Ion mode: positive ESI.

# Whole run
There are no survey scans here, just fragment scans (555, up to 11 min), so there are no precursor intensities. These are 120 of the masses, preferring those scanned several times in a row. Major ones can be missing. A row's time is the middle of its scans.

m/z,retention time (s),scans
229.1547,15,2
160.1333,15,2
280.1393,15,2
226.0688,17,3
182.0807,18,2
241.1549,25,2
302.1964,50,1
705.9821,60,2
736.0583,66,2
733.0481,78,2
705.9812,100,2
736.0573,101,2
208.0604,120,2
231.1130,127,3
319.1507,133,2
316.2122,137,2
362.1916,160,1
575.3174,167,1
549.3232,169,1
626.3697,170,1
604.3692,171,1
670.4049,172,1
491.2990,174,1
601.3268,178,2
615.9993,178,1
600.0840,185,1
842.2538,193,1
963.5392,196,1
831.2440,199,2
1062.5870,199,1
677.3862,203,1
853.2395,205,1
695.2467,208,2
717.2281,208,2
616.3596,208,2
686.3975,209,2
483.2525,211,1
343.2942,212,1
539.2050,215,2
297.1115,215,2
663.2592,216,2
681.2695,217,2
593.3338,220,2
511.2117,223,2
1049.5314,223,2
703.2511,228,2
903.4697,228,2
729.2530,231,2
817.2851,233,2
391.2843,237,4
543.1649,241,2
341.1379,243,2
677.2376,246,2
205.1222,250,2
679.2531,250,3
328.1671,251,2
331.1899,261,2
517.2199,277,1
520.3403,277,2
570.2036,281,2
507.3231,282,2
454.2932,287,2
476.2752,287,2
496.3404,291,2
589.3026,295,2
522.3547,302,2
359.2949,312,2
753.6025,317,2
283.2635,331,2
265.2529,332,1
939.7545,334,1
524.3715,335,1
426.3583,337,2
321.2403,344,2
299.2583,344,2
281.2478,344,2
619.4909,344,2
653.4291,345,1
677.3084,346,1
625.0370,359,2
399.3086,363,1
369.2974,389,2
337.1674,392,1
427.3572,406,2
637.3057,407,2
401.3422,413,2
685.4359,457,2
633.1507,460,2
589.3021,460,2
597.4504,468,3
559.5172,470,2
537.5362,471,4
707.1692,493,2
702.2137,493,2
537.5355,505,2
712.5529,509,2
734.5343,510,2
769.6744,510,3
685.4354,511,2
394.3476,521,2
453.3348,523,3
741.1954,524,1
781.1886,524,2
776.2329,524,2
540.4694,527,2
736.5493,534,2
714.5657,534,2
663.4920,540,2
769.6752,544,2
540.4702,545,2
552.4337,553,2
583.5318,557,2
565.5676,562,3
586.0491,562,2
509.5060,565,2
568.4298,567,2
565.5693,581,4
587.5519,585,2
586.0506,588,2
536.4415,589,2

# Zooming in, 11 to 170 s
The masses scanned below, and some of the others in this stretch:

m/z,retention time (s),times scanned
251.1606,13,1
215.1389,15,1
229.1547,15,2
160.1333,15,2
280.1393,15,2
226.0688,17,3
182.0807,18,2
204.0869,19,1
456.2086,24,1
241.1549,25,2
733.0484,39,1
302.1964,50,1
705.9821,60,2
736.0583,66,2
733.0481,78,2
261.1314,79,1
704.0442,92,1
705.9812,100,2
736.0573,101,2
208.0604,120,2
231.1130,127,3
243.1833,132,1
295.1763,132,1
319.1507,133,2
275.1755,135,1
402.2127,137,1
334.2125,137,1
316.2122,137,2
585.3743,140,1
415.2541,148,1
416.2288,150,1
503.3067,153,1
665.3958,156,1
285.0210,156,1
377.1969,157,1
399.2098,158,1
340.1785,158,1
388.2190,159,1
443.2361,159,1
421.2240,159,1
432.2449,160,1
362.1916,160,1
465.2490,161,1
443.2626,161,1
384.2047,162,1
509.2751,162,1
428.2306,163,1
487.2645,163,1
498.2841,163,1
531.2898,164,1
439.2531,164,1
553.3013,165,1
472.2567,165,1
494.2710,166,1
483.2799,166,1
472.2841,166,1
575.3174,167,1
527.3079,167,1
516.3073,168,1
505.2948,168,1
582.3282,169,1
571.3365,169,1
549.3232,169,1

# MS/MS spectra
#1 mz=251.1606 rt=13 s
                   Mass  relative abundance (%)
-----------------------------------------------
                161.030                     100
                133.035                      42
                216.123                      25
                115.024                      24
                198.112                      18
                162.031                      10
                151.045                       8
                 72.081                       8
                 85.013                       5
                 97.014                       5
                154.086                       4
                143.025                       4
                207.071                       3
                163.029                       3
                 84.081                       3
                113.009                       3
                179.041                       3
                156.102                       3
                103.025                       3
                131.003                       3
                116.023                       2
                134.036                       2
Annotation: The ion is C10H23N2O5+. A better scan would help confirm this. Much of the strong signal is not assigned to this ion.

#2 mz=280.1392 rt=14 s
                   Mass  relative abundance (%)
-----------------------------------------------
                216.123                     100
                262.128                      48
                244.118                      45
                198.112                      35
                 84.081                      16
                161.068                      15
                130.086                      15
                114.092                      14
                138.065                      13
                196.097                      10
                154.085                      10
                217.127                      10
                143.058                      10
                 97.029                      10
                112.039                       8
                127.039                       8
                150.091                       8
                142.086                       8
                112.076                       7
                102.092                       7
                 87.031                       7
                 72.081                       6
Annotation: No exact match. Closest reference: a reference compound, CC(C)(C)C(N)C(=O)OCC(=O)C(O)C(O)C(O)CO ([M+H]+ 294.1547), shifted by -14.0157 (-CH2). Likely C11H21NO7, observed as [M+H]+. The formula is firmer than the structure.
Peaks:
72.081 C4H10N+
84.081 C5H10N+ (C6H12O7 lost)
97.029 C5H5O2+
102.092 C5H12NO+ (C6H10O6 lost)
114.092 C6H12NO+ (C5H10O6 lost)
130.086 C6H12NO2+ (C5H10O5 lost)
150.091 C9H12NO+
154.085 C8H12NO2+
196.097 C10H14NO3+
198.112 C10H16NO3+
216.123 C10H18NO4+ (CH2O2 + H2O lost)
244.118 C11H18NO5+ (2 H2O lost)
262.128 C11H20NO6+ (H2O lost)

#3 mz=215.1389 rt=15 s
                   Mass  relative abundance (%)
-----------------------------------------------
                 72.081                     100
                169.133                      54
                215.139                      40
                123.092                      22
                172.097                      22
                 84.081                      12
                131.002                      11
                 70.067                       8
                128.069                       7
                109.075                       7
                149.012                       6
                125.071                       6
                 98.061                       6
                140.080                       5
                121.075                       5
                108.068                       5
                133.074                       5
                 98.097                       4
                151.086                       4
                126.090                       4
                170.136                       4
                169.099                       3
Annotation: Ion formula probably C10H19N2O3+. (p = 0.87). Likely class: Carboxylic acids and derivatives.
Peaks:
72.081 C4H10N+ (C6H9NO3 lost)
84.081 C5H10N+ (C5H9NO3 lost)
98.061 C5H8NO+ (C5H11NO2 lost)
98.097 C6H12N+ (C4H7NO3 lost)
123.092 C7H11N2+ (C3H8O3 lost)
125.071 C6H9N2O+ (C4H10O2 lost)
151.086 C8H11N2O+
169.133 C9H17N2O+ (CH2O2 lost)
172.097 C8H14NO3+ (C2H5N lost)
215.139 C10H19N2O3+ precursor

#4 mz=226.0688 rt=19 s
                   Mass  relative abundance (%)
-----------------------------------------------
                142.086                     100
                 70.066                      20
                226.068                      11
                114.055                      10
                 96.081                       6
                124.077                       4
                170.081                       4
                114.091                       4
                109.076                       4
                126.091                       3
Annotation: Ion C8H13NNaO5+, likely [M+Na]+ of C8H13NO5; structure open. This ion alone may not settle the call. (p = 0.90).
Peaks:
70.066 C4H8N+ (C4H5NaO5 lost)
96.081 C6H10N+ (C2H3NaO5 lost)
114.055 C5H8NO2+ (C3H5NaO3 lost)
114.091 C6H12NO+ (C2HNaO4 lost)
124.077 C7H10NO+ (CH3NaO4 lost)
142.086 C7H12NO2+ (CHNaO3 lost)
226.068 C8H13NNaO5+ precursor

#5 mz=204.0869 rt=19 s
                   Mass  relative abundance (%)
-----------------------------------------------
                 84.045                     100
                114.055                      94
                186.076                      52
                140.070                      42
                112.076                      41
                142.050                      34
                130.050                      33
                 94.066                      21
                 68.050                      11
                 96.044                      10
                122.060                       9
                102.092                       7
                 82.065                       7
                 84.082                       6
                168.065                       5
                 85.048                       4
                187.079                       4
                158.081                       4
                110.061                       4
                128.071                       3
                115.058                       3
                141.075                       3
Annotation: Elutes with scan 4, and together they fit one molecule, C8H13NO5, as [M+Na]+ there and [M+H]+ here. So this ion is probably C8H14NO5+.
Peaks:
68.050 C4H6N+ (C4H8O5 lost)
82.065 C5H8N+ (C3H6O5 lost)
84.045 C4H6NO+ (C4H8O4 lost)
84.082 C5H10N+ (C3H4O5 lost)
94.066 C6H8N+ (C2H6O5 lost)
96.044 C5H6NO+ (C3H8O4 lost)
102.092 C5H12NO+ (C3H2O4 lost)
112.076 C6H10NO+ (C2H4O4 lost)
114.055 C5H8NO2+ (C3H6O3 lost)
122.060 C7H8NO+
130.050 C5H8NO3+ (C3H6O2 lost)
140.070 C7H10NO2+ (CH2O2 + H2O lost)
142.050 C6H8NO3+ (C2H6O2 lost)
168.065 C8H10NO3+ (2 H2O lost)
186.076 C8H12NO4+ (H2O lost)

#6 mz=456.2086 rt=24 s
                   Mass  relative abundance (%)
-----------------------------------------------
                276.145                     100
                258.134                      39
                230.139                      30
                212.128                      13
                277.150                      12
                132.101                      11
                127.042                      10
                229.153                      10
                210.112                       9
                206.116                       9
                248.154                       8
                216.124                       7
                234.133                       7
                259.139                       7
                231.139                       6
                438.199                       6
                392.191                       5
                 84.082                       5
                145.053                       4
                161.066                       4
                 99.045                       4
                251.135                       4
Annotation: Ion C18H34NO12+, likely [M+H]+ of C18H33NO12; structure open. (p = 0.96).
Peaks:
127.042 C9H5N+•
132.101 C6H14NO2+
210.112 C11H16NO3+
212.128 C11H18NO3+
216.124 C10H18NO4+
230.139 C11H20NO4+
234.133 C10H20NO5+
258.134 C12H20NO5+ (C6H14O7 lost)
276.145 C12H22NO6+ (C6H12O6 lost)
392.191 C17H30NO9+ (CH2O2 + H2O lost)
Candidates for C18H33NO12 [M+H]+, with the chance of each:
CC(C)CC(NCC1(O)OCC(O)C(OC2OC(CO)C(O)C(O)C2O)C1O)C(=O)O 23%
CC(C)CC(NCC1(O)OC(CO)C(OC2OC(CO)C(O)C(O)C2O)C1O)C(=O)O 13%
other 64%

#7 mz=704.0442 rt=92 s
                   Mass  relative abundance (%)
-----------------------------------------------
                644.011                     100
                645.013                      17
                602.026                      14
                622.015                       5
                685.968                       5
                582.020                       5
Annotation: Formula C19H21ClF3N3O20 ([M+H]+), rings plus double bonds: 9. No structure assigned.
Peaks:
602.026 C19H15F3NO18+
622.015 C18H16ClF3N3O16+
644.011 C18H18ClF3NO19+ (CH4N2O lost)

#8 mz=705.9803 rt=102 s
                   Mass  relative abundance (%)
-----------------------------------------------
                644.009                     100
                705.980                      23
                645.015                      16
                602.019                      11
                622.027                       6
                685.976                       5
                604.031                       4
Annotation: Formula only (level 4): C19H22FNO20S2, [M+K]+.
Peaks:
602.019 C17H20FKO20+•
622.027 C19H21KNO20+ (HFS2 lost)
644.009 C19H22FKO19S+•
685.976 C19H21KNO20S2+ (HF lost)
705.980 C19H22FKNO20S2+ precursor

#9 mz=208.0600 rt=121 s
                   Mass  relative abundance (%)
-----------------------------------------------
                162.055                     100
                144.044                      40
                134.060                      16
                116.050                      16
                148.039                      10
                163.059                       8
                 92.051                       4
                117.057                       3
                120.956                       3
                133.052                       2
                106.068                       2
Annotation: Ion C10H10NO4+, likely [M+H]+ of C10H9NO4; structure open. (p = 1.00).
Peaks:
116.050 C8H6N+ (C2H4O4 lost)
134.060 C8H8NO+ (C2H2O3 lost)
144.044 C9H6NO+ (CH2O2 + H2O lost)
148.039 C8H6NO2+ (C2H4O2 lost)
162.055 C9H8NO2+ (CH2O2 lost)
Candidates for C10H9NO4 [M+H]+, with the chance of each:
2-(7-hydroxy-2-oxo-1,3-dihydroindol-3-yl)acetic acid, O=C(O)CC1C(=O)Nc2c(O)cccc21 14%
2-(6-hydroxy-2-oxo-1,3-dihydroindol-3-yl)acetic acid, O=C(O)CC1C(=O)Nc2cc(O)ccc21 5%
2-(5-hydroxy-2-oxo-1,3-dihydroindol-3-yl)acetic acid, O=C(O)CC1C(=O)Nc2ccc(O)cc21 (in silico) 3%
other 78%

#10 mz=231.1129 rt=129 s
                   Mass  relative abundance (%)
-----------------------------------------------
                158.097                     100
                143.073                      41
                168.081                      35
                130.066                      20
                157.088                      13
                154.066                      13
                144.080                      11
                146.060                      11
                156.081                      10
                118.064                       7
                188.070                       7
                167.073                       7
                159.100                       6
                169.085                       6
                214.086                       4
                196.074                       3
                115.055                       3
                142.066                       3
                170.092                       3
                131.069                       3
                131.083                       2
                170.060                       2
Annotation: [M+H]+ of Tetrahydroharman-3-carboxylic acid (C13H14N2O2); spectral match. CC1NC(C(=O)O)Cc2c1[nH]c1ccccc21.
Peaks:
118.064 C8H8N+ (C5H7NO2 lost)
130.066 C9H8N+ indolylmethyl (quinolinium)
142.066 C10H8N+ (C3H7NO2 lost)
143.073 C10H9N+•
144.080 C10H10N+ (C3H5NO2 lost)
146.060 C9H8NO+ (C4H7NO lost)
154.066 C11H8N+ (C2H7NO2 lost)
156.081 C11H10N+ (C2H5NO2 lost)
157.088 C11H11N+•
158.097 C11H12N+ (C2H3NO2 lost)
168.081 C12H10N+ (CH5NO2 lost)
214.086 C13H12NO2+ (NH3 lost)

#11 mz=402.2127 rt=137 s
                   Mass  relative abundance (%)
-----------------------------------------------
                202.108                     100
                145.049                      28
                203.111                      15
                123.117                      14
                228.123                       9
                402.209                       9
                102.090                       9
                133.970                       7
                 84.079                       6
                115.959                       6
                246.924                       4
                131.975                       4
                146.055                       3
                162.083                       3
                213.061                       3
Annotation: Ion C19H32NO8+, likely [M+H]+ of C19H31NO8; structure open. (p = 0.96).
Peaks:
102.090 C5H12NO+
123.117 C9H15+
145.049 C6H9O4+
202.108 C9H16NO4+
228.123 C11H18NO4+ (C8H14O4 lost)
402.209 C19H32NO8+ precursor
Candidates for C19H31NO8 [M+H]+, with the chance of each:
CC1(C)CC(OC(=O)CCC(=O)O)CC(C)(C)N1CCOC(=O)CCC(=O)O (in silico) 22%
other 78%

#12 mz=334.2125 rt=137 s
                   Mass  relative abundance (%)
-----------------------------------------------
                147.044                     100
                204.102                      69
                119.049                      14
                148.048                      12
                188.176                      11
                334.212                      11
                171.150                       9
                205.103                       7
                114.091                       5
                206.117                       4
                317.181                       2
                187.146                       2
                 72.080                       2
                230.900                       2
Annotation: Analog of Dicoumaroyl Spermidine (O=C(C=Cc1ccc(O)cc1)NCCCCNCCCNC(=O)C=Cc1ccc(O)cc1); mass difference -104.0262, -C7H4O. That gives C18H27N3O3 ([M+H]+). Treat the relationship as a lead only.
Peaks:
72.080 C4H10N+
119.049 C8H7O+
147.044 C9H7O2+ (C9H21N3O lost)
171.150 C9H19N2O+ (C9H9NO2 lost)
188.176 C9H22N3O+ (C9H6O2 lost)
204.102 C12H14NO2+ (C6H14N2O lost)
334.212 C18H28N3O3+ precursor

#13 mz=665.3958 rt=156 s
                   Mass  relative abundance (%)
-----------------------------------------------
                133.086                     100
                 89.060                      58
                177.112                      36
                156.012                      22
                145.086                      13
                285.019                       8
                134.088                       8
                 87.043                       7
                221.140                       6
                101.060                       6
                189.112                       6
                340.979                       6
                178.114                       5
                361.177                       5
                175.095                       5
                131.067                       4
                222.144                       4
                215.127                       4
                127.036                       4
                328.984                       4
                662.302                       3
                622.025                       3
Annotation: Ion formula probably C29H61O16+. (p = 0.56).
Peaks:
89.060 C4H9O2+
101.060 C5H9O2+
133.086 C6H13O3+
145.086 C7H13O3+
177.112 C8H17O4+
189.112 C9H17O4+
215.127 C11H19O4+
Candidates for C29H60O16 [M+H]+, with the chance of each:
OCCOCCOCCOCCOCCOCCOCCOCC(O)COCCOCCOCCOCCOCCOCCO (in silico) 5%
OCCOCCOCCOCCOCCOCCOCCOCCOCCOCCOCCOCCOCCOCC(O)CO (in silico) 3%
OCCOCCOCCOCCOCCOCCOCCOCOCCOCCOCCOCCOCCOCCOCCO (in silico) 3%
other 89%

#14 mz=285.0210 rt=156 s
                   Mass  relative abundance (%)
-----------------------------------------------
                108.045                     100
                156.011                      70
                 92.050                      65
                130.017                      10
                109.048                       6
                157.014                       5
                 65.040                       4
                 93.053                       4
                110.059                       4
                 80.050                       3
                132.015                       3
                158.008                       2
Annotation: Sulfachloropyridazine, C10H9ClN4O2S, [M+H]+, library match (level 2). SMILES Nc1ccc(S(=O)(=O)Nc2ccc(Cl)nn2)cc1 Stereochemistry is not determined.
Peaks:
80.050 C5H6N+
92.050 C6H6N+ (C4H4ClN3O2S lost)
108.045 C6H6NO+ (C4H4ClN3OS lost)
130.017 C4H5ClN3+ (C6H5NO2S lost)
156.011 C6H6NO2S+ (C4H4ClN3 lost)

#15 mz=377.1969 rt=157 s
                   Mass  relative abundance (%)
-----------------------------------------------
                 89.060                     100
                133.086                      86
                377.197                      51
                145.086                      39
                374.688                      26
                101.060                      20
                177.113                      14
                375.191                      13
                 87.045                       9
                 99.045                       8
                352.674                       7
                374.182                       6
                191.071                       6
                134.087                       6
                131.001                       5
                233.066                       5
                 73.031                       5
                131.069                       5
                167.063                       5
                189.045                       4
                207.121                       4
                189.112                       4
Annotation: Fragments with one fitting formula: 101.060 C5H9O2+, 89.060 C4H9O2+, 87.045 C4H7O2+. Commonly read as 89.060 (polyethylene glycol unit), though other structures fit. Formula: undetermined. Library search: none.

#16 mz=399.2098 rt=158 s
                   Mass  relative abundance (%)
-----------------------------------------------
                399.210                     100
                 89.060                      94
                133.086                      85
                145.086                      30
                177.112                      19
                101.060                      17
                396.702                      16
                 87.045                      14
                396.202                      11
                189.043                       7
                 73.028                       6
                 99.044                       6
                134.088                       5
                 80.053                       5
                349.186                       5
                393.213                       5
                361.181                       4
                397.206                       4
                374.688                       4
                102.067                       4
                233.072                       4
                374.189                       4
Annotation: Fragments with one fitting formula: 145.086 C7H13O3+, 133.086 C6H13O3+, 99.044 C5H7O2+, 89.060 C4H9O2+, 87.045 C4H7O2+, 73.028 C3H5O2+. Commonly read as 133.086 (polyethylene glycol unit), 89.060 (polyethylene glycol unit), though other structures fit. Formula: undetermined. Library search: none.

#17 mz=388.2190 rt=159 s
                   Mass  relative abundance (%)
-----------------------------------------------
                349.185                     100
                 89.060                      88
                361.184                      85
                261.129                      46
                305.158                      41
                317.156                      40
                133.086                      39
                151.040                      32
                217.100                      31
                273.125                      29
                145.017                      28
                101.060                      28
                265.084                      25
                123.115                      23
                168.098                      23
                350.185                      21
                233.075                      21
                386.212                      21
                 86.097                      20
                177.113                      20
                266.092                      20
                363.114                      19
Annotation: Fragments with one fitting formula: 133.086 C6H13O3+, 101.060 C5H9O2+, 89.060 C4H9O2+, 86.097 C5H12N+. Commonly read as 133.086 (polyethylene glycol unit), 89.060 (polyethylene glycol unit), 86.097 (leucine or isoleucine immonium), though other structures fit. Formula: undetermined. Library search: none.

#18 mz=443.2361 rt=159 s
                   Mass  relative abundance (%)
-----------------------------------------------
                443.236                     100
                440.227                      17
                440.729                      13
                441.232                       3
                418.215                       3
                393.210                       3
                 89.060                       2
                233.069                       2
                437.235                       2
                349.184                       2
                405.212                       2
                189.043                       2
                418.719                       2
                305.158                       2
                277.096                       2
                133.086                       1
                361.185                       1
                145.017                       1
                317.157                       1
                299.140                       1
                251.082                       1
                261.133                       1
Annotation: Fragments with one fitting formula: 133.086 C6H13O3+, 89.060 C4H9O2+. Formula: undetermined. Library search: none.

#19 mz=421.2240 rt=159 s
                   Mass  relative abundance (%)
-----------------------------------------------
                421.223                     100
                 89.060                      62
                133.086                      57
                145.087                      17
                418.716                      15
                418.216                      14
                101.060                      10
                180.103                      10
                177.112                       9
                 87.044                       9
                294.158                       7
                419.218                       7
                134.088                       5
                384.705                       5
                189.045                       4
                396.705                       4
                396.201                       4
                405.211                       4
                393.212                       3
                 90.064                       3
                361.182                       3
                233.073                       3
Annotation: Fragments with one fitting formula: 145.087 C7H13O3+, 133.086 C6H13O3+, 101.060 C5H9O2+, 89.060 C4H9O2+, 87.044 C4H7O2+. Commonly read as 133.086 (polyethylene glycol unit), 89.060 (polyethylene glycol unit), though other structures fit. Formula: undetermined. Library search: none.

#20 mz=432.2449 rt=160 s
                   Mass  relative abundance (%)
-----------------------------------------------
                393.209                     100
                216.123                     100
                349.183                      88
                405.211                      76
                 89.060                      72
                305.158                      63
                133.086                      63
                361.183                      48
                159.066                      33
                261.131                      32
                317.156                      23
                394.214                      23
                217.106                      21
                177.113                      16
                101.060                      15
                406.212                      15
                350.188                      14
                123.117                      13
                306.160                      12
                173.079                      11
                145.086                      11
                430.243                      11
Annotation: Fragments with one fitting formula: 133.086 C6H13O3+, 123.117 C9H15+, 101.060 C5H9O2+, 89.060 C4H9O2+. Commonly read as 133.086 (polyethylene glycol unit), 89.060 (polyethylene glycol unit), though other structures fit. Formula: undetermined. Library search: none.

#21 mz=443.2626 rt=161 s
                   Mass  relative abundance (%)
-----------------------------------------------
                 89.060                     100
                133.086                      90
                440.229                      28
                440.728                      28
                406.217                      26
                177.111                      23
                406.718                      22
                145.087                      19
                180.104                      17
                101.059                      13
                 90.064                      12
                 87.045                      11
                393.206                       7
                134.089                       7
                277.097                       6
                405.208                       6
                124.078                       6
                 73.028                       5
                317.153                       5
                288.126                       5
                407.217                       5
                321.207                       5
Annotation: Fragments with one fitting formula: 133.086 C6H13O3+, 89.060 C4H9O2+, 73.028 C3H5O2+. Commonly read as 133.086 (polyethylene glycol unit), 89.060 (polyethylene glycol unit), though other structures fit. Formula: undetermined. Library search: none.

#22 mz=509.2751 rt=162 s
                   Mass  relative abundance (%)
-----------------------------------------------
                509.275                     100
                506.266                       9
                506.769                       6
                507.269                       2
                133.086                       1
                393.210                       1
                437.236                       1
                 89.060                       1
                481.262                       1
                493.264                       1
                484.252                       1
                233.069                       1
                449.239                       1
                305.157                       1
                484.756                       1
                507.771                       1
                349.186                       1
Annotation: Fragments with one fitting formula: 133.086 C6H13O3+, 89.060 C4H9O2+. Formula: undetermined. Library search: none.

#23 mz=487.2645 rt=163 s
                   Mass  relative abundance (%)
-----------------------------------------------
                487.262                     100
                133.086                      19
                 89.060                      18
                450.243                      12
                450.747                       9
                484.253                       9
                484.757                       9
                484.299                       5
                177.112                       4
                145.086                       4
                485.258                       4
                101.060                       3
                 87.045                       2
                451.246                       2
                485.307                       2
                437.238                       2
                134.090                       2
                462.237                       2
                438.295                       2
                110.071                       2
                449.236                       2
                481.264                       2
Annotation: Fragments with one fitting formula: 110.071 C5H8N3+, 101.060 C5H9O2+, 89.060 C4H9O2+, 87.045 C4H7O2+. Commonly read as 89.060 (polyethylene glycol unit), though other structures fit. Formula: undetermined. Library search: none.

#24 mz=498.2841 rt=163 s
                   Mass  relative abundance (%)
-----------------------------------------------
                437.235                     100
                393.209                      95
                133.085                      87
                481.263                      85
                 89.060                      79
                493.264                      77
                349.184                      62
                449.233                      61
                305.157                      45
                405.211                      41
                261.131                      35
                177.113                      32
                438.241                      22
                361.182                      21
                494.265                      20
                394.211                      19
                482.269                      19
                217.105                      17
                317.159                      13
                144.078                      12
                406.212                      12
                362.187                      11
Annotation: Fragments with one fitting formula: 89.060 C4H9O2+. Commonly read as 89.060 (polyethylene glycol unit), though other structures fit. Formula: undetermined. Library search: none.

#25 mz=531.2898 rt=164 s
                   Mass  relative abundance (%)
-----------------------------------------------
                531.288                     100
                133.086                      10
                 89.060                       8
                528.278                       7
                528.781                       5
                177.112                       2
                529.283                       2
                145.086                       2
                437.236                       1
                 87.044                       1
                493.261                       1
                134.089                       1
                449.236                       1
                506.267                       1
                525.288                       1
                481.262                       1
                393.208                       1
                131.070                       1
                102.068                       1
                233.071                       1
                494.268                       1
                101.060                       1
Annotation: Fragments with one fitting formula: 145.086 C7H13O3+, 133.086 C6H13O3+, 101.060 C5H9O2+, 89.060 C4H9O2+, 87.044 C4H7O2+. Commonly read as 133.086 (polyethylene glycol unit), 89.060 (polyethylene glycol unit), though other structures fit. Formula: undetermined. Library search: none.

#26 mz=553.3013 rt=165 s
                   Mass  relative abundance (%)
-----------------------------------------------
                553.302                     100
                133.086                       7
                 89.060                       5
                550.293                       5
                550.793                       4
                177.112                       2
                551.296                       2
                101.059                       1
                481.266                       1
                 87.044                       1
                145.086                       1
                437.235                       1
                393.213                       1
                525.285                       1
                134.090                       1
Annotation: Fragments with one fitting formula: 145.086 C7H13O3+, 133.086 C6H13O3+, 89.060 C4H9O2+, 87.044 C4H7O2+. Commonly read as 133.086 (polyethylene glycol unit), 89.060 (polyethylene glycol unit), though other structures fit. Formula: undetermined. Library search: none.

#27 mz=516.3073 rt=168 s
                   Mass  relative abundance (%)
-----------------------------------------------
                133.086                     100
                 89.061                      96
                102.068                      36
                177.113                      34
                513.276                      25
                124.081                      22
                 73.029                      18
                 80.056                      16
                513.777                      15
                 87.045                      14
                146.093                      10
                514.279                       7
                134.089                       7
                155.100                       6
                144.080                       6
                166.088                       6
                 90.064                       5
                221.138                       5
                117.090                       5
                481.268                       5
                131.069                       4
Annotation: Fragments with one fitting formula: 133.086 C6H13O3+, 87.045 C4H7O2+. Commonly read as 133.086 (polyethylene glycol unit), though other structures fit. Formula: undetermined. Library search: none.

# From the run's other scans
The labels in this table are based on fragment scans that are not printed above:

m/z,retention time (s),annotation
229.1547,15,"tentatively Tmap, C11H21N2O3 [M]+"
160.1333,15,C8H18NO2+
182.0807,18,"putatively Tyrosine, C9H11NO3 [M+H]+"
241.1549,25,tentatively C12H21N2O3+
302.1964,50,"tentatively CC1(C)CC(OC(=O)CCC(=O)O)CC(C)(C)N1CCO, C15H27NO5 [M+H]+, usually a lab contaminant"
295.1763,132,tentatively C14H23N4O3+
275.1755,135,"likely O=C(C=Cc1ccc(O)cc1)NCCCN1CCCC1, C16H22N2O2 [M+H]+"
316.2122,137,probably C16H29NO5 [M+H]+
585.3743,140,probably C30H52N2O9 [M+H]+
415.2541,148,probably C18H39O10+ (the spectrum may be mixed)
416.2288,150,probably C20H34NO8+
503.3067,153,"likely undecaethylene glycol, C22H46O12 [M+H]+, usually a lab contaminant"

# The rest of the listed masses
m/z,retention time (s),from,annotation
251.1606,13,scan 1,probably C10H23N2O5+ (the spectrum may be mixed)
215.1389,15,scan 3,tentatively C10H19N2O3+
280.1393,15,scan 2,probably C11H21NO7 [M+H]+
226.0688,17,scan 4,probably C8H13NO5 [M+Na]+
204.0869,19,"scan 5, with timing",probably [M+H]+ of the molecule that gives 226.0688 (C8H13NO5)
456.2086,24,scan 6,probably C18H33NO12 [M+H]+
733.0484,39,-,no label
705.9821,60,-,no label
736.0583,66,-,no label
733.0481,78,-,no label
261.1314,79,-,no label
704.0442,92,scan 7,probably C19H21ClF3N3O20 [M+H]+
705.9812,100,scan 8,probably C19H22FNO20S2 [M+K]+
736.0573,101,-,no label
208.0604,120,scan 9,probably C10H9NO4 [M+H]+
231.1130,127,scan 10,"putatively Tetrahydroharman-3-carboxylic acid, C13H14N2O2 [M+H]+"
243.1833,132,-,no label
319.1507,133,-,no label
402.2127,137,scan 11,probably C19H31NO8 [M+H]+
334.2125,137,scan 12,probably C18H27N3O3 [M+H]+
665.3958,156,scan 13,tentatively C29H61O16+
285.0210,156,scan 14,"putatively Sulfachloropyridazine, C10H9ClN4O2S [M+H]+, often an added standard"
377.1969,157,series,"probably an ethoxylated polymer, one of a series 44.026 Da apart in neutral mass"
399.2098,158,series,"probably an ethoxylated polymer, one of a series 44.026 Da apart in neutral mass"
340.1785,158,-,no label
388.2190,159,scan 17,no label
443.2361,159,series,"probably an ethoxylated polymer, one of a series 44.026 Da apart in neutral mass"
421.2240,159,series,"probably an ethoxylated polymer, one of a series 44.026 Da apart in neutral mass"
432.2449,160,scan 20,no label
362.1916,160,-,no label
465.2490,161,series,"probably an ethoxylated polymer, one of a series 44.026 Da apart in neutral mass"
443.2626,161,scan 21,no label
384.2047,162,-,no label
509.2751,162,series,"probably an ethoxylated polymer, one of a series 44.026 Da apart in neutral mass"
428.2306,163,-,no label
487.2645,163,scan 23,no label
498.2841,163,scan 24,no label
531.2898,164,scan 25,no label
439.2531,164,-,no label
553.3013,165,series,"probably an ethoxylated polymer, one of a series 44.026 Da apart in neutral mass"
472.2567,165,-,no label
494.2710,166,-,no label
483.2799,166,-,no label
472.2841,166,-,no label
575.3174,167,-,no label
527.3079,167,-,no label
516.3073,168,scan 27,no label
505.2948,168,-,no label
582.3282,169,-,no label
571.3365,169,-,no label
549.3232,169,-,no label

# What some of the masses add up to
- At 17 s, 2 masses probably come from one molecule, C8H13NO5: 226.0688 [M+Na]+ and 204.0869 [M+H]+.